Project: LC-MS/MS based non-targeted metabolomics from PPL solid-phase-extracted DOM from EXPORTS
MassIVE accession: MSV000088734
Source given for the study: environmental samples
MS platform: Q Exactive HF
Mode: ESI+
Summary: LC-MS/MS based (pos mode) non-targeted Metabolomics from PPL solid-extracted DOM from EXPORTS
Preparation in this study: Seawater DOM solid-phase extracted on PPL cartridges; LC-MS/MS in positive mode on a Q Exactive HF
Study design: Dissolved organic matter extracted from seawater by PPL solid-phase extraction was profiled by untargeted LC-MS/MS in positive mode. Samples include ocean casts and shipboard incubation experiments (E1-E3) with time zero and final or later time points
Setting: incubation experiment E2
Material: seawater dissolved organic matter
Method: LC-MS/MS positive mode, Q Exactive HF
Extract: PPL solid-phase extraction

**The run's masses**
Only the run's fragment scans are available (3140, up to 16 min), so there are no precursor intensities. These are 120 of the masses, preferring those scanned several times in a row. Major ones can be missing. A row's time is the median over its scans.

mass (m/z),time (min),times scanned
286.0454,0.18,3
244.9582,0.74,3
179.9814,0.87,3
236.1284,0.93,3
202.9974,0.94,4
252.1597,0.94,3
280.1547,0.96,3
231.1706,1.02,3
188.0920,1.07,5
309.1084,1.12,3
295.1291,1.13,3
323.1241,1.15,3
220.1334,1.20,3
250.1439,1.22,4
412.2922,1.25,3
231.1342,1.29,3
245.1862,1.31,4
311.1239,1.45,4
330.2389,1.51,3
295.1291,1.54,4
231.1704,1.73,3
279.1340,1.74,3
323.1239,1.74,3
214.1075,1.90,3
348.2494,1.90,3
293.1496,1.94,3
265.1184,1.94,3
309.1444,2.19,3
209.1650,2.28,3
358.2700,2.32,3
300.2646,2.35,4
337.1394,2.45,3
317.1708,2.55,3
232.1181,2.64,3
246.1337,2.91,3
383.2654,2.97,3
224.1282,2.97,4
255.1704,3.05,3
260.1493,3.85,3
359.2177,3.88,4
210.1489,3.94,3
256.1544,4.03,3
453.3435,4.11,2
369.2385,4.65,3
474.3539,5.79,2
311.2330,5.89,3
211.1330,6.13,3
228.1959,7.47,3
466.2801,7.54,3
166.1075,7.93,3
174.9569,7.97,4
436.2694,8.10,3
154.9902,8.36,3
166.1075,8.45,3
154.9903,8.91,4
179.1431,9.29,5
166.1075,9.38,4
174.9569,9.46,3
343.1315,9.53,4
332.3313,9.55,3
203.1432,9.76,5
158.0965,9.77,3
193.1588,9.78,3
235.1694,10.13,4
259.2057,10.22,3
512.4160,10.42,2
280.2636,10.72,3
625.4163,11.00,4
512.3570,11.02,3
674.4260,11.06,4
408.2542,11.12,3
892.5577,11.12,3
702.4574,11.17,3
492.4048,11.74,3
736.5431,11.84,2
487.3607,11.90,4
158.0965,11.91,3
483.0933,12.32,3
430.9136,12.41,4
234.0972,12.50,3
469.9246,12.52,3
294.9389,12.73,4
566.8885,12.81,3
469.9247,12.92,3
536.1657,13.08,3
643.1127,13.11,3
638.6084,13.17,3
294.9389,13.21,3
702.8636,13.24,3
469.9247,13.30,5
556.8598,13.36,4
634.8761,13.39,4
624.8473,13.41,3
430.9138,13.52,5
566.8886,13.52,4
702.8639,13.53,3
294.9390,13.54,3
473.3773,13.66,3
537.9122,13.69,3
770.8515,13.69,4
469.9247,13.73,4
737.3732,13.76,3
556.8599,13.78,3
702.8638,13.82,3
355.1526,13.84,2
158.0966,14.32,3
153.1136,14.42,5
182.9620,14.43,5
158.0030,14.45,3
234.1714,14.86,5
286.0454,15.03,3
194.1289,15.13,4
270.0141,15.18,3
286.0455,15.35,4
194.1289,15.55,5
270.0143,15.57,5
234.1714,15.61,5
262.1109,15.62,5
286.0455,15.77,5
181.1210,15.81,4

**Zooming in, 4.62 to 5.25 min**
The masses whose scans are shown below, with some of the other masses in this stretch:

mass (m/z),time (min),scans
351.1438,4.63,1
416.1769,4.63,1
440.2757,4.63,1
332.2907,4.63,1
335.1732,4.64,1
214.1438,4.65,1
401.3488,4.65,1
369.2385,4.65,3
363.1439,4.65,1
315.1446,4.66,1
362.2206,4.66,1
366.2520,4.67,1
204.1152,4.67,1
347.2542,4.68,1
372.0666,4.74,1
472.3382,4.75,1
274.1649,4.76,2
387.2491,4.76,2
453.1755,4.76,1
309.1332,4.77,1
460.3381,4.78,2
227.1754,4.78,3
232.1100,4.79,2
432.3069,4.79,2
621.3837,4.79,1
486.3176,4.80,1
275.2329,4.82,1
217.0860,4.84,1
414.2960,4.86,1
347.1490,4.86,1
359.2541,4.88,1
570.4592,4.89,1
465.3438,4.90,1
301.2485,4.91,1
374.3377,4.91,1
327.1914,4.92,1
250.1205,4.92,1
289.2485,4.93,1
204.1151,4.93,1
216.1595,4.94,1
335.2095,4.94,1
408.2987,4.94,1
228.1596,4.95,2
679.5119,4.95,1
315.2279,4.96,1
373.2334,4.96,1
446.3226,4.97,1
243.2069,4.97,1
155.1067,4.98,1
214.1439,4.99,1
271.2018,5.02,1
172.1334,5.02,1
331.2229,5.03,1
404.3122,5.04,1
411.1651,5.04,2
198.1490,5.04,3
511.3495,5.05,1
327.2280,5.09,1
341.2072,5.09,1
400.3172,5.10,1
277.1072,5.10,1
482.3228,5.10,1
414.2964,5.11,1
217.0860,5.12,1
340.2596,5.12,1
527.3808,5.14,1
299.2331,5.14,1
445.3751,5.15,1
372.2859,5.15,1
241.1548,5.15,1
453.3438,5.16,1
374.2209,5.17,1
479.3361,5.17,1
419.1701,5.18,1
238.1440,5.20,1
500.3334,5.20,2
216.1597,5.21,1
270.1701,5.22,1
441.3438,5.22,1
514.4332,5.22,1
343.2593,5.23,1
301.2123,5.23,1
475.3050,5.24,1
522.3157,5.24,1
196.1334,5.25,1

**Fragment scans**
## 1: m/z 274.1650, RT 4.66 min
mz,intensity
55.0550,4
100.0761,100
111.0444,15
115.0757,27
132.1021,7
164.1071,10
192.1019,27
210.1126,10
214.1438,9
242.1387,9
C13H24NO5+; most likely C13H23NO5 as [M+H]+. No structure assigned. Likely class: Fatty Acyls.
Peaks:
  100.0761 C5H10NO+
  111.0444 C6H7O2+
  115.0757 C6H11O2+
  132.1021 C6H14NO2+
  164.1071 C10H14NO+
  192.1019 C11H14NO2+
  210.1126 C11H16NO3+
  214.1438 C11H20NO3+ (loss of C2H4O2)
  242.1387 C12H20NO4+ (loss of CH4O)

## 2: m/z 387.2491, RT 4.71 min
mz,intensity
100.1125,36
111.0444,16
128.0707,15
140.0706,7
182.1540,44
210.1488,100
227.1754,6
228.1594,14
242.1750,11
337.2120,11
C19H35N2O6+; most likely C19H34N2O6 as [M+H]+. No structure assigned.
Peaks:
  100.1125 C6H14N+
  111.0444 C6H7O2+
  128.0707 C6H10NO2+
  140.0706 C7H10NO2+
  182.1540 C11H20NO+
  210.1488 C12H20NO2+
  227.1754 C12H23N2O2+
  228.1594 C12H22NO3+
  242.1750 C13H24NO3+

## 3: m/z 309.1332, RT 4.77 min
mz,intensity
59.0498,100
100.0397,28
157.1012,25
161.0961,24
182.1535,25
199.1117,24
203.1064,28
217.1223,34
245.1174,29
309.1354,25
C16H21O6+; most likely C16H20O6 as [M+H]+. No structure assigned.
Peaks:
  59.0498 C3H7O+
  157.1012 C12H13+
  161.0961 C11H13O+
  199.1117 C14H15O+
  203.1064 C13H15O2+
  217.1223 C14H17O2+ (loss of C2H4O4)
  245.1174 C15H17O3+ (loss of CH2O2 + H2O)
  309.1354 C16H21O6+ precursor

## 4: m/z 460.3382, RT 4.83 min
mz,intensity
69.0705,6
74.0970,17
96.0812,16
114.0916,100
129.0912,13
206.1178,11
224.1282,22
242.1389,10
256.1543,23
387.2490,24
Tentative composition C23H46N3O6+.
Peaks:
  69.0705 C5H9+
  74.0970 C4H12N+
  96.0812 C6H10N+
  114.0916 C6H12NO+
  129.0912 C7H13O2+
  206.1178 C12H16NO2+
  224.1282 C12H18NO3+
  242.1389 C12H20NO4+
  256.1543 C13H22NO4+

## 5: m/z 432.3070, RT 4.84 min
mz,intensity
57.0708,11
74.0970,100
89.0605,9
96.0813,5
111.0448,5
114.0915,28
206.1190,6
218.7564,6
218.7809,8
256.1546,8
Ranked ion formulas (unconfirmed): C21H42N3O6+ 0.64. If right, neutral C21H41N3O6, [M+H]+. Assuming C21H42N3O6+: peaks explained: 256.1546 C13H22NO4+, 206.1190 C12H16NO2+, 114.0915 C6H12NO+, 111.0448 C6H7O2+, 96.0813 C6H10N+, 74.0970 C4H12N+, 57.0708 C4H9+.

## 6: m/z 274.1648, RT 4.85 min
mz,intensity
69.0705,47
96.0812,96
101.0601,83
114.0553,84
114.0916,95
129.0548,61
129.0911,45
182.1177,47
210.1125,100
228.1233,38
C13H24NO5+; most likely C13H23NO5 as [M+H]+. No structure assigned.
Peaks:
  69.0705 C5H9+
  96.0812 C6H10N+
  101.0601 C5H9O2+
  114.0553 C5H8NO2+
  114.0916 C6H12NO+
  129.0548 C6H9O3+
  129.0911 C7H13O2+
  182.1177 C10H16NO2+ (loss of C3H8O3)
  210.1125 C11H16NO3+
  228.1233 C11H18NO4+ (loss of C2H6O)
Possible structures for C13H23NO5 [M+H]+ (probability):
  11% COC(=O)CCCCCNC(=O)CCCC(=O)OC (in silico)
  4% 6-[(6-methoxy-6-oxohexyl)amino]-6-oxohexanoic acid, COC(=O)CCCCCNC(=O)CCCCC(=O)O
  85% something else

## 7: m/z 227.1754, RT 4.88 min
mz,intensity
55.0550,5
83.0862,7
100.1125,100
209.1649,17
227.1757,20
[M+H]+ of C12H22N2O2; best candidate, uncertain: 1,8-diazacyclotetradecane-2,7-dione, O=C1CCCCC(=O)NCCCCCCN1.
Peaks:
  55.0550 C4H7+
  83.0862 C6H11+
  100.1125 C6H14N+
  209.1649 C12H21N2O+ (loss of H2O)
  227.1757 C12H23N2O2+ precursor
Possible structures for C12H22N2O2 [M+H]+ (probability):
  63% 1,8-diazacyclotetradecane-2,7-dione, O=C1CCCCC(=O)NCCCCCCN1
  37% something else

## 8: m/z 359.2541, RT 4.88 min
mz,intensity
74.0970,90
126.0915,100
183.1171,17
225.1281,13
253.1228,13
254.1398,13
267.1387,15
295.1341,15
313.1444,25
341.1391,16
C18H35N2O5+; most likely C18H34N2O5 as [M+H]+. No structure assigned. This scan alone may not settle the call.
Peaks:
  74.0970 C4H12N+
  126.0915 C7H12NO+
  183.1171 C14H15+

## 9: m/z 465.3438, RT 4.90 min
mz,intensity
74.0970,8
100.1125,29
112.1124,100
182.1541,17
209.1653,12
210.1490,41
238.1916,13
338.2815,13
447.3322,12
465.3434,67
Ion formula C25H45N4O4+; adduct and structure open.
Peaks:
  74.0970 C4H12N+
  100.1125 C6H14N+
  112.1124 C7H14N+
  182.1541 C11H20NO+
  209.1653 C12H21N2O+
  210.1490 C12H20NO2+
  238.1916 C13H24N3O+
  338.2815 C19H36N3O2+
  465.3434 C25H45N4O4+ precursor

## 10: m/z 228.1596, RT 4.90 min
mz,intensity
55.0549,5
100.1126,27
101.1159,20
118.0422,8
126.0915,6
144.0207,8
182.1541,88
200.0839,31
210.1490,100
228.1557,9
C12H22NO3+; most likely C12H21NO3 as [M+H]+. No structure assigned.
Peaks:
  55.0549 C4H7+
  100.1126 C6H14N+
  126.0915 C7H12NO+
  182.1541 C11H20NO+ (loss of CH2O2)
  210.1490 C12H20NO2+ (loss of H2O)

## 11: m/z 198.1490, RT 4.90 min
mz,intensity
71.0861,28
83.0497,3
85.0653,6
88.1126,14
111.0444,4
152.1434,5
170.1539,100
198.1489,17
Tentatively 6-oxo-6-(pentylamino)hexanoic acid, CCCCCNC(=O)CCCCC(=O)O or a related isomer (C11H21NO3, [M+H-H2O]+).
Peaks:
  71.0861 C5H11+
  85.0653 C5H9O+
  88.1126 C5H14N+
  152.1434 C10H18N+ (loss of CH2O2)
  170.1539 C10H20NO+ (loss of CO)
  198.1489 C11H20NO2+ precursor
Possible structures for C11H21NO3 [M+H-H2O]+ (probability):
  36% 6-oxo-6-(pentylamino)hexanoic acid, CCCCCNC(=O)CCCCC(=O)O
  16% 6-(2-methylbutylamino)-6-oxohexanoic acid, CCC(C)CNC(=O)CCCCC(=O)O
  5% 6-(3-methylbutylamino)-6-oxohexanoic acid, CC(C)CCNC(=O)CCCCC(=O)O
  43% something else

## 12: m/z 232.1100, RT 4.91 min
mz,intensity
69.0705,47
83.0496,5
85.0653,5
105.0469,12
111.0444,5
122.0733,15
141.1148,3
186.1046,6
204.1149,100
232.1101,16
Ion formula C11H19ClNO2+; adduct and structure open.
Peaks:
  69.0705 C5H9+
  83.0496 C5H7O+
  85.0653 C5H9O+
  105.0469 C5H10Cl+
  111.0444 C6H7O2+
  122.0733 C5H13ClN+
  186.1046 C10H17ClN+ (loss of CH2O2)
  204.1149 C10H19ClNO+ (loss of CO)
  232.1101 C11H19ClNO2+ precursor

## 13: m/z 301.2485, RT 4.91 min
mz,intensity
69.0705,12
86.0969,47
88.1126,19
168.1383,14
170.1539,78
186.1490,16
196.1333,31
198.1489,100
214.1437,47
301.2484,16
C16H33N2O3+; most likely C16H32N2O3 as [M+H]+. No structure assigned.
Peaks:
  69.0705 C5H9+
  86.0969 C5H12N+
  88.1126 C5H14N+
  168.1383 C10H18NO+
  170.1539 C10H20NO+
  186.1490 C10H20NO2+
  198.1489 C11H20NO2+
  214.1437 C11H20NO3+ (loss of C5H13N)
  301.2484 C16H33N2O3+ precursor
Possible structures for C16H32N2O3 [M+H]+ (probability):
  18% CCCCCNC(=O)CCCCC(=O)NCCCCCO (in silico)
  82% something else

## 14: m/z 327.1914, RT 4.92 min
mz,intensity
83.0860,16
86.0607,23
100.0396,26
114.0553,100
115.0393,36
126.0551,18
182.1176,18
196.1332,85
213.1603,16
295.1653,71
Ion formula C16H27N2O5+; adduct and structure open.
Peaks:
  83.0860 C6H11+
  86.0607 C4H8NO+
  100.0396 C4H6NO2+
  114.0553 C5H8NO2+
  115.0393 C5H7O3+
  126.0551 C6H8NO2+
  182.1176 C10H16NO2+
  196.1332 C11H18NO2+
  213.1603 C11H21N2O2+
  295.1653 C15H23N2O4+ (loss of CH4O)

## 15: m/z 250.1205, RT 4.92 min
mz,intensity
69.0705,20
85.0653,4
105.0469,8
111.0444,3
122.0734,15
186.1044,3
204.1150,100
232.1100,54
C11H21ClNO3+; most likely C11H20ClNO3 as [M+H]+. No structure assigned. Likely class: Fatty Acyls.
Peaks:
  69.0705 C5H9+
  105.0469 C5H10Cl+
  122.0734 C5H13ClN+
  204.1150 C10H19ClNO+ (loss of CH2O2)
  232.1100 C11H19ClNO2+ (loss of H2O)
Possible structures for C11H20ClNO3 [M+H]+ (probability):
  21% O=C(O)CCCCC(=O)NCCCCCCl (in silico)
  79% something else

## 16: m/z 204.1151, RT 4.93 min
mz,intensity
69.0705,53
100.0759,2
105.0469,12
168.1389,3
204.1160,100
Tentative composition C10H19ClNO+. May be an in-source fragment.
Peaks:
  69.0705 C5H9+
  105.0469 C5H10Cl+ (loss of C5H9NO)
  168.1389 C10H18NO+ (loss of HCl)
  204.1160 C10H19ClNO+ precursor

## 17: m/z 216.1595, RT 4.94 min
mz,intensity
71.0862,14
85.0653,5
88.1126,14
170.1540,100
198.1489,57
C11H22NO3+; most likely C11H21NO3 as [M+H]+. No structure assigned.
Peaks:
  71.0862 C5H11+
  85.0653 C5H9O+
  88.1126 C5H14N+
  170.1540 C10H20NO+ (loss of CH2O2)
  198.1489 C11H20NO2+ (loss of H2O)
Possible structures for C11H21NO3 [M+H]+ (probability):
  39% 6-oxo-6-(pentylamino)hexanoic acid, CCCCCNC(=O)CCCCC(=O)O
  19% 6-(3-methylbutylamino)-6-oxohexanoic acid, CC(C)CCNC(=O)CCCCC(=O)O
  9% 6-(2-methylbutylamino)-6-oxohexanoic acid, CCC(C)CNC(=O)CCCCC(=O)O
  33% something else

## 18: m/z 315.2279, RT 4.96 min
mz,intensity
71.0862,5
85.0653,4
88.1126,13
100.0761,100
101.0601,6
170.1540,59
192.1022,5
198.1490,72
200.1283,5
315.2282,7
C16H31N2O4+; most likely C16H30N2O4 as [M+H]+. No structure assigned.
Peaks:
  71.0862 C5H11+
  88.1126 C5H14N+
  100.0761 C5H10NO+
  101.0601 C5H9O2+
  170.1540 C10H20NO+
  198.1490 C11H20NO2+
  200.1283 C10H18NO3+
  315.2282 C16H31N2O4+ precursor
Possible structures for C16H30N2O4 [M+H]+ (probability):
  11% CCCCCNC(=O)CCCCC(=O)NCCCCC(=O)O (in silico)
  89% something else

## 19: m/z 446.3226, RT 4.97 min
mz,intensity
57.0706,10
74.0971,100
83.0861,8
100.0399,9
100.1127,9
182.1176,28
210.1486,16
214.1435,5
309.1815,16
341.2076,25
Ion formula C22H44N3O6+; adduct and structure open. This ion alone may not settle the call.
Peaks:
  57.0706 C4H9+
  74.0971 C4H12N+
  83.0861 C6H11+
  100.0399 C4H6NO2+
  100.1127 C6H14N+
  182.1176 C10H16NO2+
  210.1486 C12H20NO2+
  214.1435 C11H20NO3+

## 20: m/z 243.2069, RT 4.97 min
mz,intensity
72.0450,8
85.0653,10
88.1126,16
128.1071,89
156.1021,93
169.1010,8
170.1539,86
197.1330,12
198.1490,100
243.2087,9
C13H27N2O2+; most likely C13H26N2O2 as [M+H]+. No structure assigned.
Peaks:
  72.0450 C3H6NO+
  85.0653 C5H9O+
  88.1126 C5H14N+
  128.1071 C7H14NO+
  156.1021 C8H14NO2+ (loss of C5H13N)
  170.1539 C10H20NO+ (loss of C3H7NO)
  198.1490 C11H20NO2+ (loss of C2H7N)
  243.2087 C13H27N2O2+ precursor

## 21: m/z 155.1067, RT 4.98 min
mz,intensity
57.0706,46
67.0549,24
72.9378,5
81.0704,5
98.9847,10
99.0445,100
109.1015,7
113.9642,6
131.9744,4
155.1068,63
C9H15O2+; most likely C9H14O2 as [M+H]+. No structure assigned.
Peaks:
  57.0706 C4H9+ (loss of C5H6O2)
  67.0549 C5H7+ (loss of C4H8O2)
  81.0704 C6H9+ (loss of C3H6O2)
  99.0445 C5H7O2+ (loss of C4H8)
  109.1015 C8H13+ (loss of CH2O2)
  155.1068 C9H15O2+ precursor

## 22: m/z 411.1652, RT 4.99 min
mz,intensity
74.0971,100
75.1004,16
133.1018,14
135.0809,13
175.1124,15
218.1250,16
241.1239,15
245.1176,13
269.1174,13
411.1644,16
Tentative composition C20H27O9+.
Peaks:
  133.1018 C10H13+
  135.0809 C9H11O+
  175.1124 C12H15O+
  241.1239 C16H17O2+
  245.1176 C15H17O3+
  269.1174 C17H17O3+
  411.1644 C20H27O9+ precursor

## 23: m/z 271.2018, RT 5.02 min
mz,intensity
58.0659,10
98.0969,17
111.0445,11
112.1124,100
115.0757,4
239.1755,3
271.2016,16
Ion formula C14H27N2O3+; adduct and structure open.
Peaks:
  58.0659 C3H8N+
  98.0969 C6H12N+
  111.0445 C6H7O2+
  112.1124 C7H14N+
  115.0757 C6H11O2+
  271.2016 C14H27N2O3+ precursor

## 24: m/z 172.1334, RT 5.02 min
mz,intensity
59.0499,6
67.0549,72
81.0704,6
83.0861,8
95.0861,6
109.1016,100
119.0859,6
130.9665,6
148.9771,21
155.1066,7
Appears at about the same time as scan 21, and the two masses fit one molecule, C9H14O2, as [M+H]+ there and [M+NH4]+ here. So this ion is probably C9H18NO2+.
Peaks:
  59.0499 C3H7O+
  67.0549 C5H7+
  81.0704 C6H9+ (loss of C3H9NO2)
  83.0861 C6H11+ (loss of C3H7NO2)
  95.0861 C7H11+ (loss of C2H7NO2)
  109.1016 C8H13+ (loss of CH5NO2)
  119.0859 C9H11+ (loss of 2 H2O + NH3)
  155.1066 C9H15O2+ (loss of NH3)

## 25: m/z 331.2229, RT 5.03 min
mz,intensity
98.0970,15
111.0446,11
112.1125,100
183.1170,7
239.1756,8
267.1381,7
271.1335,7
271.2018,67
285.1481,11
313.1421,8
Ranked ion formulas (unconfirmed): C16H31N2O5+ 0.54. If right, neutral C16H30N2O5, [M+H]+. Assuming C16H31N2O5+: fragments: 271.2018 C14H27N2O3+, 239.1756 C13H23N2O2+, 183.1170 C14H15+, 112.1125 C7H14N+, 111.0446 C6H7O2+, 98.0970 C6H12N+. Precursor loses C2H4O2 to 271.2018.

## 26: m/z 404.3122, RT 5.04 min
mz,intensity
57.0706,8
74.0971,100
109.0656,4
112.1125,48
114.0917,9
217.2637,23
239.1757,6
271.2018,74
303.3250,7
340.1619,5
Ranked ion formulas (unconfirmed): C20H42N3O5+ 0.68. If right, neutral C20H41N3O5, [M+H]+. Assuming C20H42N3O5+: peaks explained: 271.2018 C14H27N2O3+, 114.0917 C6H12NO+, 112.1125 C7H14N+, 109.0656 C7H9O+, 74.0971 C4H12N+, 57.0706 C4H9+.

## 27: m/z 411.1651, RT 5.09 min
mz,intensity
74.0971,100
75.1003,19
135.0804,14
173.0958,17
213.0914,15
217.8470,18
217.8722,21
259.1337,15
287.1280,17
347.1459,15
Tentative composition C20H27O9+.
Peaks:
  135.0804 C9H11O+
  173.0958 C12H13O+
  213.0914 C14H13O2+
  259.1337 C16H19O3+
  287.1280 C17H19O4+

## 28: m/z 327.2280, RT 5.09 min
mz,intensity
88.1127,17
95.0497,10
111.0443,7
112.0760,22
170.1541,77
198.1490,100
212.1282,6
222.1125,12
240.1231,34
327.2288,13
Ion formula C17H31N2O4+; adduct and structure open.
Peaks:
  88.1127 C5H14N+
  95.0497 C6H7O+
  111.0443 C6H7O2+
  112.0760 C6H10NO+
  170.1541 C10H20NO+
  198.1490 C11H20NO2+
  212.1282 C11H18NO3+
  240.1231 C12H18NO4+ (loss of C5H13N)
  327.2288 C17H31N2O4+ precursor

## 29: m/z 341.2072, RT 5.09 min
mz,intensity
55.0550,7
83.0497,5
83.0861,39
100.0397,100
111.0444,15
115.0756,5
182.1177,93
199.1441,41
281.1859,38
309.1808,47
C17H29N2O5+; most likely C17H28N2O5 as [M+H]+. No structure assigned.
Peaks:
  55.0550 C4H7+
  83.0497 C5H7O+
  83.0861 C6H11+
  100.0397 C4H6NO2+
  111.0444 C6H7O2+
  115.0756 C6H11O2+
  182.1177 C10H16NO2+
  199.1441 C10H19N2O2+
  281.1859 C15H25N2O3+ (loss of C2H4O2)

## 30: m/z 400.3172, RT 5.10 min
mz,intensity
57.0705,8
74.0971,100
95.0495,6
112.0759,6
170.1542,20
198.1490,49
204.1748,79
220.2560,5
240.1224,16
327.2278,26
Tentative composition C21H42N3O4+. This ion alone may not settle the call.
Peaks:
  57.0705 C4H9+
  74.0971 C4H12N+
  95.0495 C6H7O+
  112.0759 C6H10NO+
  170.1542 C10H20NO+
  198.1490 C11H20NO2+
  204.1748 C14H22N+

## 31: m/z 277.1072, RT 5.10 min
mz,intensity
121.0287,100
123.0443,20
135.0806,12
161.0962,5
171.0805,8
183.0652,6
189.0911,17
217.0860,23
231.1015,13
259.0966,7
C15H17O5+; most likely C15H16O5 as [M+H]+. No structure assigned.
Peaks:
  121.0287 C7H5O2+
  123.0443 C7H7O2+
  135.0806 C9H11O+
  161.0962 C11H13O+
  171.0805 C12H11O+
  183.0652 C9H11O4+ (loss of C6H6O)
  189.0911 C12H13O2+ (loss of C3H4O3)
  217.0860 C13H13O3+ (loss of C2H4O2)
  231.1015 C14H15O3+ (loss of CH2O2)
  259.0966 C15H15O4+ (loss of H2O)

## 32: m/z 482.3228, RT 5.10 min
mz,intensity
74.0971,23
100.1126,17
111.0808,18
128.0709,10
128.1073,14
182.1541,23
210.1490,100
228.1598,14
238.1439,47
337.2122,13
Tentative composition C25H44N3O6+.
Peaks:
  74.0971 C4H12N+
  100.1126 C6H14N+
  111.0808 C7H11O+
  128.0709 C6H10NO2+
  128.1073 C7H14NO+
  182.1541 C11H20NO+
  210.1490 C12H20NO2+
  228.1598 C12H22NO3+
  238.1439 C13H20NO3+

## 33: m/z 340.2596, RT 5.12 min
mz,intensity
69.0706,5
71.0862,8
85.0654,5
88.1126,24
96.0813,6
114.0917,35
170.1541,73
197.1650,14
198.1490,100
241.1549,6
Tentative composition C18H34N3O3+.
Peaks:
  69.0706 C5H9+
  71.0862 C5H11+
  85.0654 C5H9O+
  88.1126 C5H14N+
  96.0813 C6H10N+
  114.0917 C6H12NO+
  170.1541 C10H20NO+
  197.1650 C11H21N2O+
  198.1490 C11H20NO2+
  241.1549 C12H21N2O3+ (loss of C6H13N)

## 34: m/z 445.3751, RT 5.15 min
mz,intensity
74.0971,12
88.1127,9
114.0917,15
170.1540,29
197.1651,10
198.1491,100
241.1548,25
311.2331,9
By mass alone: 170.1540 C10H20NO+, 114.0917 C6H12NO+, 88.1127 C5H14N+, 74.0971 C4H12N+.

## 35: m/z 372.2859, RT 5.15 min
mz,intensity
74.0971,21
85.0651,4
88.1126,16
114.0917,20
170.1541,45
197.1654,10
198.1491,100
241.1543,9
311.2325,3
Tentative composition C19H38N3O4+. May be an in-source fragment.
Peaks:
  74.0971 C4H12N+
  85.0651 C5H9O+
  88.1126 C5H14N+
  114.0917 C6H12NO+
  170.1541 C10H20NO+
  197.1654 C11H21N2O+
  198.1491 C11H20NO2+

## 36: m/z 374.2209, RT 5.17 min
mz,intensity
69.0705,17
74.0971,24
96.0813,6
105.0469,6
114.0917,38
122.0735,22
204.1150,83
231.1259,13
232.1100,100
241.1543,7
By mass alone: 114.0917 C6H12NO+, 96.0813 C6H10N+, 74.0971 C4H12N+, 69.0705 C5H9+.

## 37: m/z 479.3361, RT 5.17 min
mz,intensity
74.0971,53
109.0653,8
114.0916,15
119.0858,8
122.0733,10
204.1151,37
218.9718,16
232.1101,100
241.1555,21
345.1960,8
By mass alone: 119.0858 C9H11+, 114.0916 C6H12NO+, 109.0653 C7H9O+, 74.0971 C4H12N+.

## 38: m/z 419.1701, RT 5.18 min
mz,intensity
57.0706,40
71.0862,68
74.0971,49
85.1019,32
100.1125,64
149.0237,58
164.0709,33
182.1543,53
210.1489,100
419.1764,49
Ion formula C22H27O8+; adduct and structure open. This scan alone may not settle the call.

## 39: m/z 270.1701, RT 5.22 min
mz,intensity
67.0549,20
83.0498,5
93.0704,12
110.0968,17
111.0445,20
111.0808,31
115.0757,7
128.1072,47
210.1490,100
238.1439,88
C14H24NO4+; most likely C14H23NO4 as [M+H]+. No structure assigned.
Peaks:
  67.0549 C5H7+
  83.0498 C5H7O+
  93.0704 C7H9+
  110.0968 C7H12N+
  111.0445 C6H7O2+
  111.0808 C7H11O+
  115.0757 C6H11O2+
  128.1072 C7H14NO+
  210.1490 C12H20NO2+ (loss of C2H4O2)
  238.1439 C13H20NO3+ (loss of CH4O)

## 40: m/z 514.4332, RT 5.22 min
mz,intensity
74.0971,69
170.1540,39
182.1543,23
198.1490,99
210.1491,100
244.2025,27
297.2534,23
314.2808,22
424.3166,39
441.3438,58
By mass alone: 74.0971 C4H12N+.

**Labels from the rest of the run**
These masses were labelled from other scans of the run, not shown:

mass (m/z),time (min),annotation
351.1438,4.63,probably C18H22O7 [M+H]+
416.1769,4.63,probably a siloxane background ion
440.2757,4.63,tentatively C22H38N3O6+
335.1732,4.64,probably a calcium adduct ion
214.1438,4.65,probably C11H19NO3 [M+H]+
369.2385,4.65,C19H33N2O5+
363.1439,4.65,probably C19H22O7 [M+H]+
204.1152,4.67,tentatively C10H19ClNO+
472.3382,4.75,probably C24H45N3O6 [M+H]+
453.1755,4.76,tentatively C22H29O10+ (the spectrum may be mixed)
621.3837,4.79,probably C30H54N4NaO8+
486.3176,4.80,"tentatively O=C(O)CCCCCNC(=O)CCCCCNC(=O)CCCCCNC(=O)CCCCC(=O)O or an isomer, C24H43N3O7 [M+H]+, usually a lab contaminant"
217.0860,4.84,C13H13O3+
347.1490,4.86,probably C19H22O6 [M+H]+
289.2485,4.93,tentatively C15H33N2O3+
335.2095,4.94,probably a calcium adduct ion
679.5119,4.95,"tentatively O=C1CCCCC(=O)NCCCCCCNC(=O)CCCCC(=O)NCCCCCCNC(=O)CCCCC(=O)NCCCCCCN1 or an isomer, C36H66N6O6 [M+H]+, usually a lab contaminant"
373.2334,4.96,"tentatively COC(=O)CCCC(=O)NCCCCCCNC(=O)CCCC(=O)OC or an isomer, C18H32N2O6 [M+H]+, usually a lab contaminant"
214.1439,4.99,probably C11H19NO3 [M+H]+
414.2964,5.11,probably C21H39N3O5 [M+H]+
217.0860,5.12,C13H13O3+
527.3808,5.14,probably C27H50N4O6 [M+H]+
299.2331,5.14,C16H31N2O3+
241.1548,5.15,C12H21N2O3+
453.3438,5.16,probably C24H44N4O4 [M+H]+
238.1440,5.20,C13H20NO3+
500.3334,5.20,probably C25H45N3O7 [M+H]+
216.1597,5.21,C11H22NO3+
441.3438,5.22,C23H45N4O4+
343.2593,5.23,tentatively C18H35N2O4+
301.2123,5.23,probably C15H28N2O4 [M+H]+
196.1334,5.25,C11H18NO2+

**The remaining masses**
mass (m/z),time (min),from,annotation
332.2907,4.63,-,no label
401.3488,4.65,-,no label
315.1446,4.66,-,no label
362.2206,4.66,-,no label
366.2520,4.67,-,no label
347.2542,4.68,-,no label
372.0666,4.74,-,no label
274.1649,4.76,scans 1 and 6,probably C13H23NO5 [M+H]+
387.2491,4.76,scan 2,probably C19H34N2O6 [M+H]+
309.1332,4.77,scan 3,probably C16H20O6 [M+H]+
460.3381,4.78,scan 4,tentatively C23H46N3O6+
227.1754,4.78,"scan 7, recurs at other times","tentatively 1,8-diazacyclotetradecane-2,7-dione, C12H22N2O2 [M+H]+, usually a lab contaminant (perhaps background, or a peak's tail)"
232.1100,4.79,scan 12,C11H19ClNO2+
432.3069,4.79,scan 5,no label
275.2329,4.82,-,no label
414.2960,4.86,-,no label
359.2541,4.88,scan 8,probably C18H34N2O5 [M+H]+
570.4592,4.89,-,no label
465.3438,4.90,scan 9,C25H45N4O4+
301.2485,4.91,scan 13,probably C16H32N2O3 [M+H]+
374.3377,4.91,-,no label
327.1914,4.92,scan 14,C16H27N2O5+
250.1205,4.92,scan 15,probably C11H20ClNO3 [M+H]+
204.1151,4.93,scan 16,tentatively C10H19ClNO+
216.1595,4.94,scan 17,probably C11H21NO3 [M+H]+
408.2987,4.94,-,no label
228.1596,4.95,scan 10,probably C12H21NO3 [M+H]+
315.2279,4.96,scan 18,probably C16H30N2O4 [M+H]+
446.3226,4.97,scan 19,probably C22H44N3O6+
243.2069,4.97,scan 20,probably C13H26N2O2 [M+H]+
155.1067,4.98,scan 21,probably C9H14O2 [M+H]+
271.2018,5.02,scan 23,C14H27N2O3+
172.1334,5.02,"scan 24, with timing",probably [M+NH4]+ of the molecule that gives 155.1067 (C9H14O2)
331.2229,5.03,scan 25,no label
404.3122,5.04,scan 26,no label
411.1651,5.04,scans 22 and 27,tentatively C20H27O9+
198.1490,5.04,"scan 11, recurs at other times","tentatively 6-oxo-6-(pentylamino)hexanoic acid or an isomer, C11H21NO3 [M+H-H2O]+ (perhaps background, or a peak's tail)"
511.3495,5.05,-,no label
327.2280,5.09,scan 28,C17H31N2O4+
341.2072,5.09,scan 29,probably C17H28N2O5 [M+H]+
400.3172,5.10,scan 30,tentatively C21H42N3O4+
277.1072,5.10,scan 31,probably C15H16O5 [M+H]+
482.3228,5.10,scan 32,tentatively C25H44N3O6+
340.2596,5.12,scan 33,tentatively C18H34N3O3+
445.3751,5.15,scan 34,no label
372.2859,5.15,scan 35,tentatively C19H38N3O4+
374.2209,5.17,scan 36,no label
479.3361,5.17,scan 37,no label
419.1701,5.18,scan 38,probably C22H27O8+
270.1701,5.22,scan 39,probably C14H23NO4 [M+H]+
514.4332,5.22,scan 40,no label
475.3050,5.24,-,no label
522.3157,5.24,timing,probably [M+Na]+ of the molecule that gives 500.3334 (C25H45N3O7)

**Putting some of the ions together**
- At 4.98 min, 2 masses probably come from one molecule, C9H14O2: 155.1067 [M+H]+ and 172.1334 [M+NH4]+.
- At 5.20 min, 2 masses probably come from one molecule, C25H45N3O7: 500.3334 [M+H]+ and 522.3157 [M+Na]+.